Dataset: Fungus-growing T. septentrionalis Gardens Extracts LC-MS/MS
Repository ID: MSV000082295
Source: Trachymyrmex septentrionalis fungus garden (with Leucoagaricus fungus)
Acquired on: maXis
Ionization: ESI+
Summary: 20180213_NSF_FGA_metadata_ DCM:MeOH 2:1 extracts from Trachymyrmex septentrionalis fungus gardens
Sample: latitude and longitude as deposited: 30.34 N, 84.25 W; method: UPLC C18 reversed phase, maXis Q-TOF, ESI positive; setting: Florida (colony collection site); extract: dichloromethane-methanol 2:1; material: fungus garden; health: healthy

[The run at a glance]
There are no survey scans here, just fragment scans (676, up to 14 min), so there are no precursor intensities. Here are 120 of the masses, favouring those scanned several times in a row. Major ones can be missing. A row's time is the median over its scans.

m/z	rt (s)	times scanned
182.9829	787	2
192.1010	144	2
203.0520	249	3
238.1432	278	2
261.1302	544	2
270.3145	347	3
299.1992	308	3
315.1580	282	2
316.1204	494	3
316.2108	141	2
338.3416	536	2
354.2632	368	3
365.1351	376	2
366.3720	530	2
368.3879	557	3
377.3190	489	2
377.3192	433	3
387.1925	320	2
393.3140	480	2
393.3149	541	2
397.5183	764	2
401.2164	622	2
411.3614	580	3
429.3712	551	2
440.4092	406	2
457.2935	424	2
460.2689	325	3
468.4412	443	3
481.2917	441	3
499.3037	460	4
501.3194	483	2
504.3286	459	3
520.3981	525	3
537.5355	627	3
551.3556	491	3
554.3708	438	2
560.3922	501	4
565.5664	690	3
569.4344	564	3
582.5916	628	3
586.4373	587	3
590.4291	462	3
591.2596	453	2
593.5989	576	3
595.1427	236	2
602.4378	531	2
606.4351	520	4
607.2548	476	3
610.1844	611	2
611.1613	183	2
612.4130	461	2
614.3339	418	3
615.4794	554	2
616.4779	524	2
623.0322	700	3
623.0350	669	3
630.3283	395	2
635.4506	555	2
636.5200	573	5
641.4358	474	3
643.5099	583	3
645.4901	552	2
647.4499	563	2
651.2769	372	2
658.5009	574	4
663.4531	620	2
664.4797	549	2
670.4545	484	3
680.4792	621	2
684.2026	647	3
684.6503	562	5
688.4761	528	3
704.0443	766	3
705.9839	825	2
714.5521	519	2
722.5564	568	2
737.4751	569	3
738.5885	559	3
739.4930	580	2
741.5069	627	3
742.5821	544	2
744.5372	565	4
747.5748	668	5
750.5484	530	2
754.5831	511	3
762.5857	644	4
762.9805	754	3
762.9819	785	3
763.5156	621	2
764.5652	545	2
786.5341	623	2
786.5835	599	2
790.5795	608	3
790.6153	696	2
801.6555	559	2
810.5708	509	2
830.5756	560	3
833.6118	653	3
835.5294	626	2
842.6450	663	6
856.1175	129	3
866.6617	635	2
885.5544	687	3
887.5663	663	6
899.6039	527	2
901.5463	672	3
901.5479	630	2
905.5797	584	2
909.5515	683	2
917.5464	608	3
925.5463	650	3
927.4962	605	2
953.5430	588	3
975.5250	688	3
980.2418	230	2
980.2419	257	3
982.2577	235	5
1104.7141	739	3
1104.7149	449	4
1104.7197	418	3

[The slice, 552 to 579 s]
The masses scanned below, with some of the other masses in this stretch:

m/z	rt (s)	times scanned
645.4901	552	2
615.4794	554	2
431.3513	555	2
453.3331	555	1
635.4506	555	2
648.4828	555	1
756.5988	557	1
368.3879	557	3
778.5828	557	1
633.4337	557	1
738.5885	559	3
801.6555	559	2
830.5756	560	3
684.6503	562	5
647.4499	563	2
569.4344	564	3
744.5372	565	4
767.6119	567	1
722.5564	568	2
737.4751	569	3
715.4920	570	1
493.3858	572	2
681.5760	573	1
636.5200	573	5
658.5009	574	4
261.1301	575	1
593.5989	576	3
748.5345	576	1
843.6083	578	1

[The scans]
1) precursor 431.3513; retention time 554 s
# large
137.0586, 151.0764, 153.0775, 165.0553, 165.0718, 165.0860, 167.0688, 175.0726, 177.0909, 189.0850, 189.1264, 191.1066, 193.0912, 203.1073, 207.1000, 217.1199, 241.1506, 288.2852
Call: Composition C28H47O3+; not identified further.

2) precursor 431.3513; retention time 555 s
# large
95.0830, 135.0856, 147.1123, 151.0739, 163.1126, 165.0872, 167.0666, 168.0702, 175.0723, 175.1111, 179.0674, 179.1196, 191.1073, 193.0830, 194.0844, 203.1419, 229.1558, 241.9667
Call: Ion formula probably C28H47O3+. Some main peaks are unassigned, so the spectrum may be mixed.

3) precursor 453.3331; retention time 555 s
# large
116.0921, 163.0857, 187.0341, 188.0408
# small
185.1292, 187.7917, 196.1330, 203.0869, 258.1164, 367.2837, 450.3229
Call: Ion formula probably C28H46NaO3+. This ion alone may not settle the call. Some main peaks are unassigned, so the spectrum may be mixed.

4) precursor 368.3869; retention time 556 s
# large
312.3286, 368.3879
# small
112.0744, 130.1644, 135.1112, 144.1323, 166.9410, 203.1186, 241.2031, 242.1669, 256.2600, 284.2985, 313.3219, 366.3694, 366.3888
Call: Composition C24H50NO+; not identified further. A better scan would help confirm this.

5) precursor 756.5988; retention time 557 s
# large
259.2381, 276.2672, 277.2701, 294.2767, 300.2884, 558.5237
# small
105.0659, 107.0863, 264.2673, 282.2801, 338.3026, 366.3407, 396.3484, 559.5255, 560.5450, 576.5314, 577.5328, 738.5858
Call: Ion C43H82NO9+, likely [M+H]+ of C43H81NO9; structure open. Estimated probability 0.98. Class: Sphingolipids.
Assigned peaks:
264.2673 C18H34N+
276.2672 C19H34N+
300.2884 C18H38NO2+
396.3484 C24H46NO3+
558.5237 C37H68NO2+
560.5450 C37H70NO2+
576.5314 C37H70NO3+
738.5858 C43H80NO8+ loss of H2O

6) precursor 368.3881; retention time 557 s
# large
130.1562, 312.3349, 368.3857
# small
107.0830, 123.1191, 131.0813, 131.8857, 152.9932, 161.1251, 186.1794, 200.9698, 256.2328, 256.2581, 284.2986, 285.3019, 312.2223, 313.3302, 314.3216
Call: Ion formula probably C24H50NO+. A better scan would help confirm this.

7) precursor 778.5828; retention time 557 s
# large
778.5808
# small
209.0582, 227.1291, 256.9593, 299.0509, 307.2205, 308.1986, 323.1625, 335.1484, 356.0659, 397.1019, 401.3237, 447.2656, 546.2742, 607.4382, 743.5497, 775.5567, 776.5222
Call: Elutes with scan 5, and the two masses fit one molecule, C43H81NO9, as [M+H]+ there and [M+Na]+ here. The ion is then C43H81NNaO9+.

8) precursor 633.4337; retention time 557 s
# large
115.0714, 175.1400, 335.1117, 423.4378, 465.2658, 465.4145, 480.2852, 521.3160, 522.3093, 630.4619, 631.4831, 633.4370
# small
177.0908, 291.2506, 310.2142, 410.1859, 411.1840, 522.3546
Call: Ion formula probably C35H62NaO8+. A better scan would help confirm this.

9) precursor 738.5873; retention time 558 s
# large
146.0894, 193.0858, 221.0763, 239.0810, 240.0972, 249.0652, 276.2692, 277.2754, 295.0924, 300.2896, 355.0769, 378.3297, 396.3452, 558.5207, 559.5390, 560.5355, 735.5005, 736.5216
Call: Comes out with scan 5, and the two masses fit one molecule, C43H81NO9, as [M+H]+ there and [M+H-H2O]+ here. Without that clue: Likely the lipid HexCer 37:3;O2 (C43H79NO8, [M+H]+). Estimated probability 0.75.
Assigned peaks:
193.0858 C11H13O3+
249.0652 C12H11NO5+•
276.2692 C19H34N+
300.2896 C18H38NO2+
378.3297 C28H42+•
396.3452 C24H46NO3+
560.5355 C41H68+•

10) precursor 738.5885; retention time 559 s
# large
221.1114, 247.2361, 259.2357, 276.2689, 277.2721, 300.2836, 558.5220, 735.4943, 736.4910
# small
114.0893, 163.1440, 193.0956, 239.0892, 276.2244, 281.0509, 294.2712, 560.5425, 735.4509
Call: Comes out with scan 5, and the two masses fit one molecule, C43H81NO9, as [M+H]+ there and [M+H-H2O]+ here. Going by this scan only: Likely the lipid HexCer 37:3;O2 (C43H79NO8, [M+H]+). Estimated probability 0.87.
Assigned peaks:
276.2689 C19H34N+
300.2836 C22H36+•
560.5425 C37H70NO2+

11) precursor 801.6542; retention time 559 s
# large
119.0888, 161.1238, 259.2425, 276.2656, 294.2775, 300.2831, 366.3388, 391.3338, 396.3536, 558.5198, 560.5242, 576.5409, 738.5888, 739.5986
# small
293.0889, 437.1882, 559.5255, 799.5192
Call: Ion formula probably C45H89N2O9+.

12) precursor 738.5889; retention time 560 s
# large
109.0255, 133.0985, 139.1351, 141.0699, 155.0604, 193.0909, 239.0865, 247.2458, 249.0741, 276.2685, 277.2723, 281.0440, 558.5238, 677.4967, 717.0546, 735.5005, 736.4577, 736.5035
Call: Elutes with scan 5, and together they fit one molecule, C43H81NO9, as [M+H]+ there and [M+H-H2O]+ here. The ion is then C43H80NO8+.

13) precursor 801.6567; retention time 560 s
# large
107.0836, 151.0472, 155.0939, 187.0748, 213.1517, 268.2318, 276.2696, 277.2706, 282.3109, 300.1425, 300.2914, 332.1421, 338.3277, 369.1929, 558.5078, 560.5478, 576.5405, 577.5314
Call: Ion C45H89N2O9+, likely [M+NH4]+ of C45H85NO9; structure open. A better scan would help confirm this. Estimated probability 0.79.
Assigned peaks:
187.0748 C12H11O2+
213.1517 C15H19N+•
276.2696 C19H34N+
300.2914 C18H38NO2+
369.1929 C19H29O7+
558.5078 C33H68NO5+
577.5314 C36H69N2O3+

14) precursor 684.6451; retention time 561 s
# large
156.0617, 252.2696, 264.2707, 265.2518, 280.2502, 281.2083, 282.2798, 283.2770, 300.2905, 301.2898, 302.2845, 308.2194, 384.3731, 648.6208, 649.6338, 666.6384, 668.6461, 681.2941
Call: Tentatively the lipid Cer 42:0;O4 (C42H85NO5, [M+H]+).

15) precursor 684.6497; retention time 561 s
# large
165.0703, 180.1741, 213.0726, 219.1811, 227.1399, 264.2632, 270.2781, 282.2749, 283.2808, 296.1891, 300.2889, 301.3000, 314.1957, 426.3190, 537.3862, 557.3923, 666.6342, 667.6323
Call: Composition C42H86NO5+; not identified further. Some main peaks are unassigned, so the spectrum may be mixed.

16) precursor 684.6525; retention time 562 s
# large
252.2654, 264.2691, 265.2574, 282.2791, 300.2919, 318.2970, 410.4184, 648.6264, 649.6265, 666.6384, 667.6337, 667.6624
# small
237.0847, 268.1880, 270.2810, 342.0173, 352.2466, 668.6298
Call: Ion C42H86NO5+, likely [M+H]+ of C42H85NO5; structure open. Estimated probability 0.83. Class: Sphingolipids.
Assigned peaks:
264.2691 C18H34N+
270.2810 C17H36NO+
282.2791 C18H36NO+
300.2919 C18H38NO2+
648.6264 C42H82NO3+ loss of 2 H2O
666.6384 C42H84NO4+ loss of H2O

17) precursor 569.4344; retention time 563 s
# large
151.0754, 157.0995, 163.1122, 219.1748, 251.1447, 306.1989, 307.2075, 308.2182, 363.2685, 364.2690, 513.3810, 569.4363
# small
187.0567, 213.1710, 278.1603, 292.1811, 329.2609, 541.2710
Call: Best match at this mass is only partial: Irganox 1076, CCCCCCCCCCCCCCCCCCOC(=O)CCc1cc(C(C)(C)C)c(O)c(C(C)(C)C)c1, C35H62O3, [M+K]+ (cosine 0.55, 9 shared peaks).

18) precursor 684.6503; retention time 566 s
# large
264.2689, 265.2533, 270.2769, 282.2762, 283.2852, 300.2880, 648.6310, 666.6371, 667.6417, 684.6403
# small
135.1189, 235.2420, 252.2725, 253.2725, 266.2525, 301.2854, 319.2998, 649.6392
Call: Composition C42H86NO5+; not identified further. Estimated probability 1.00.
Assigned peaks:
235.2420 C17H31+
264.2689 C18H34N+
265.2533 C18H33O+
300.2880 C18H38NO2+
319.2998 C22H39O+
648.6310 C42H82NO3+ loss of 2 H2O
666.6371 C42H84NO4+ loss of H2O

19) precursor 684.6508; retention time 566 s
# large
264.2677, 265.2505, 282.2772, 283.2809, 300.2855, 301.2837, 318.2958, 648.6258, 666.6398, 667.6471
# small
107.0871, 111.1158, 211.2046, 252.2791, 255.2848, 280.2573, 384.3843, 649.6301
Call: Tentatively the lipid Cer 42:0;O4 (C42H85NO5, [M+H]+). Estimated probability 0.50.
Assigned peaks:
111.1158 C8H15+
211.2046 C14H27O+
264.2677 C18H34N+
282.2772 C18H36NO+
384.3843 C24H50NO2+
648.6258 C42H82NO3+ loss of 2 H2O
666.6398 C42H84NO4+ loss of H2O

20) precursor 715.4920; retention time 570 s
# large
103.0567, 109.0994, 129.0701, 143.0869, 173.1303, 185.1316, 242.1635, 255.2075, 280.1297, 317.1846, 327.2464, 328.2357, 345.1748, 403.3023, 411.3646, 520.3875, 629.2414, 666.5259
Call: By mass alone: 143.0869 C11H11+, 129.0701 C10H9+.

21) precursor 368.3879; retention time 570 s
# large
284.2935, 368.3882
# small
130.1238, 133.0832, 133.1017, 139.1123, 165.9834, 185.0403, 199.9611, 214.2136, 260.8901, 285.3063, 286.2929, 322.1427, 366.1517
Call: Ion formula probably C24H50NO+.

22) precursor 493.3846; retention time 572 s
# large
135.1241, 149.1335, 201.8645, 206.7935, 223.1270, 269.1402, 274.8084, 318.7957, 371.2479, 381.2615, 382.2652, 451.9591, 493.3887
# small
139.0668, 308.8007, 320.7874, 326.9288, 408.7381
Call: Ion formula probably C28H54NaO5+. A better scan would help confirm this.

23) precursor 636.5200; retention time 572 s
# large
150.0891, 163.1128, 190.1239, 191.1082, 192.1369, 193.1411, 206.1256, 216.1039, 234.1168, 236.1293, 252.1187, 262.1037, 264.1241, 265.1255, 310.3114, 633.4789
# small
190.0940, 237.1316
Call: By mass alone: 163.1128 C11H15O+.

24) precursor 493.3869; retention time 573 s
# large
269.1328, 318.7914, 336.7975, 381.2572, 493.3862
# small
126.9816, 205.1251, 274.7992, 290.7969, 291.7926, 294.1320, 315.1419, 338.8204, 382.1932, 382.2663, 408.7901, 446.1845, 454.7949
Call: Ion formula probably C28H54NaO5+. A better scan would help confirm this. Some main peaks are unassigned, so the spectrum may be mixed.

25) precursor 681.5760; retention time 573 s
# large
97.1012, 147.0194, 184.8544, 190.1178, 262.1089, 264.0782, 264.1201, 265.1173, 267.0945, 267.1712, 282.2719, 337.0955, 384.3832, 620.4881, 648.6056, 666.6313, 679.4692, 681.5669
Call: Ion formula probably C40H77N2O6+. A better scan would help confirm this. Some main peaks are unassigned, so the spectrum may be mixed.

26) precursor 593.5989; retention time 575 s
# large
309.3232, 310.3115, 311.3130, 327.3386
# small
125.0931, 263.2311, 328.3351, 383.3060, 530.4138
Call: Ion C38H77N2O2+, likely [M+H]+ of C38H76N2O2; structure open. A better scan would help confirm this. Estimated probability 0.70.
Assigned peaks:
310.3115 C20H40NO+
327.3386 C20H43N2O+
Structure candidates for C38H76N2O2 [M+H]+, most likely first:
CCCCCCCCCCCCCCCCCC(=O)NCCNC(=O)CCCCCCCCCCCCCCCCC: 24%
CC(C)CCCCCCCCCCCCCCC(=O)NCCNC(=O)CCCCCCCCCCCCCCC(C)C: 4%
something else: 72%

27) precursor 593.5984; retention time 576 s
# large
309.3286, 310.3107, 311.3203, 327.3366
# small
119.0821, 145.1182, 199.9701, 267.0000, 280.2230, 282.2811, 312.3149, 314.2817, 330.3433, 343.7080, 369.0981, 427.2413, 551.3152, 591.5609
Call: Likely CCCCCCCCCCCCCCCCCC(=O)NCCNC(=O)CCCCCCCCCCCCCCCCC or a close isomer (C38H76N2O2, [M+H]+). Estimated probability 0.71.
Assigned peaks:
119.0821 C4H11N2O2+
282.2811 C18H36NO+
309.3286 C20H41N2+
310.3107 C20H40NO+
327.3366 C20H43N2O+

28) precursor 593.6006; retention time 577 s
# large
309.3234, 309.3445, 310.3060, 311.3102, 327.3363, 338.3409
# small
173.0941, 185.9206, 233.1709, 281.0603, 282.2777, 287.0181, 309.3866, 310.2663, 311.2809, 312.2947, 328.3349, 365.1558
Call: Ion formula probably C38H77N2O2+. A better scan would help confirm this. Some main peaks are unassigned, so the spectrum may be mixed.

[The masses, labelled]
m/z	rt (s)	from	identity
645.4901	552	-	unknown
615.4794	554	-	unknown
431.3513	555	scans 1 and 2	probably C28H47O3+
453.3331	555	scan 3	tentatively C28H46NaO3+ (the spectrum may be mixed)
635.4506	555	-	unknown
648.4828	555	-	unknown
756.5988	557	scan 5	probably C43H81NO9 [M+H]+
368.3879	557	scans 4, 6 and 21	probably C24H50NO+
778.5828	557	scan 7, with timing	probably [M+Na]+ of the molecule that gives 756.5988 (C43H81NO9)
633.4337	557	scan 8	tentatively C35H62NaO8+
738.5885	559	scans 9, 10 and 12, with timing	likely HexCer 37:3;O2, C43H79NO8 [M+H]+, though it may just be [M+H-H2O]+ of the molecule that gives 756.5988 (C43H81NO9)
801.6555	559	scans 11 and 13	probably C45H85NO9 [M+NH4]+
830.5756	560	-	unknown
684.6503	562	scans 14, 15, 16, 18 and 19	tentatively Cer 42:0;O4, C42H85NO5 [M+H]+
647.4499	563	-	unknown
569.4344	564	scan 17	unknown
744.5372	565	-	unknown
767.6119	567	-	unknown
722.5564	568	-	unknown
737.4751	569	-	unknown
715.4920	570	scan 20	unknown
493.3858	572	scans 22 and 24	tentatively C28H54NaO5+
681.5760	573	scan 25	tentatively C40H77N2O6+ (the spectrum may be mixed)
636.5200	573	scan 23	unknown
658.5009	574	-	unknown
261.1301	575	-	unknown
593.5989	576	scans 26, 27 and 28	likely CCCCCCCCCCCCCCCCCC(=O)NCCNC(=O)CCCCCCCCCCCCCCCCC or an isomer, C38H76N2O2 [M+H]+, usually a lab contaminant
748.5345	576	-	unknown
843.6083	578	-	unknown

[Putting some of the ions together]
- At 557 s, 2 masses probably come from one molecule, C43H81NO9: 756.5988 [M+H]+ and 778.5828 [M+Na]+.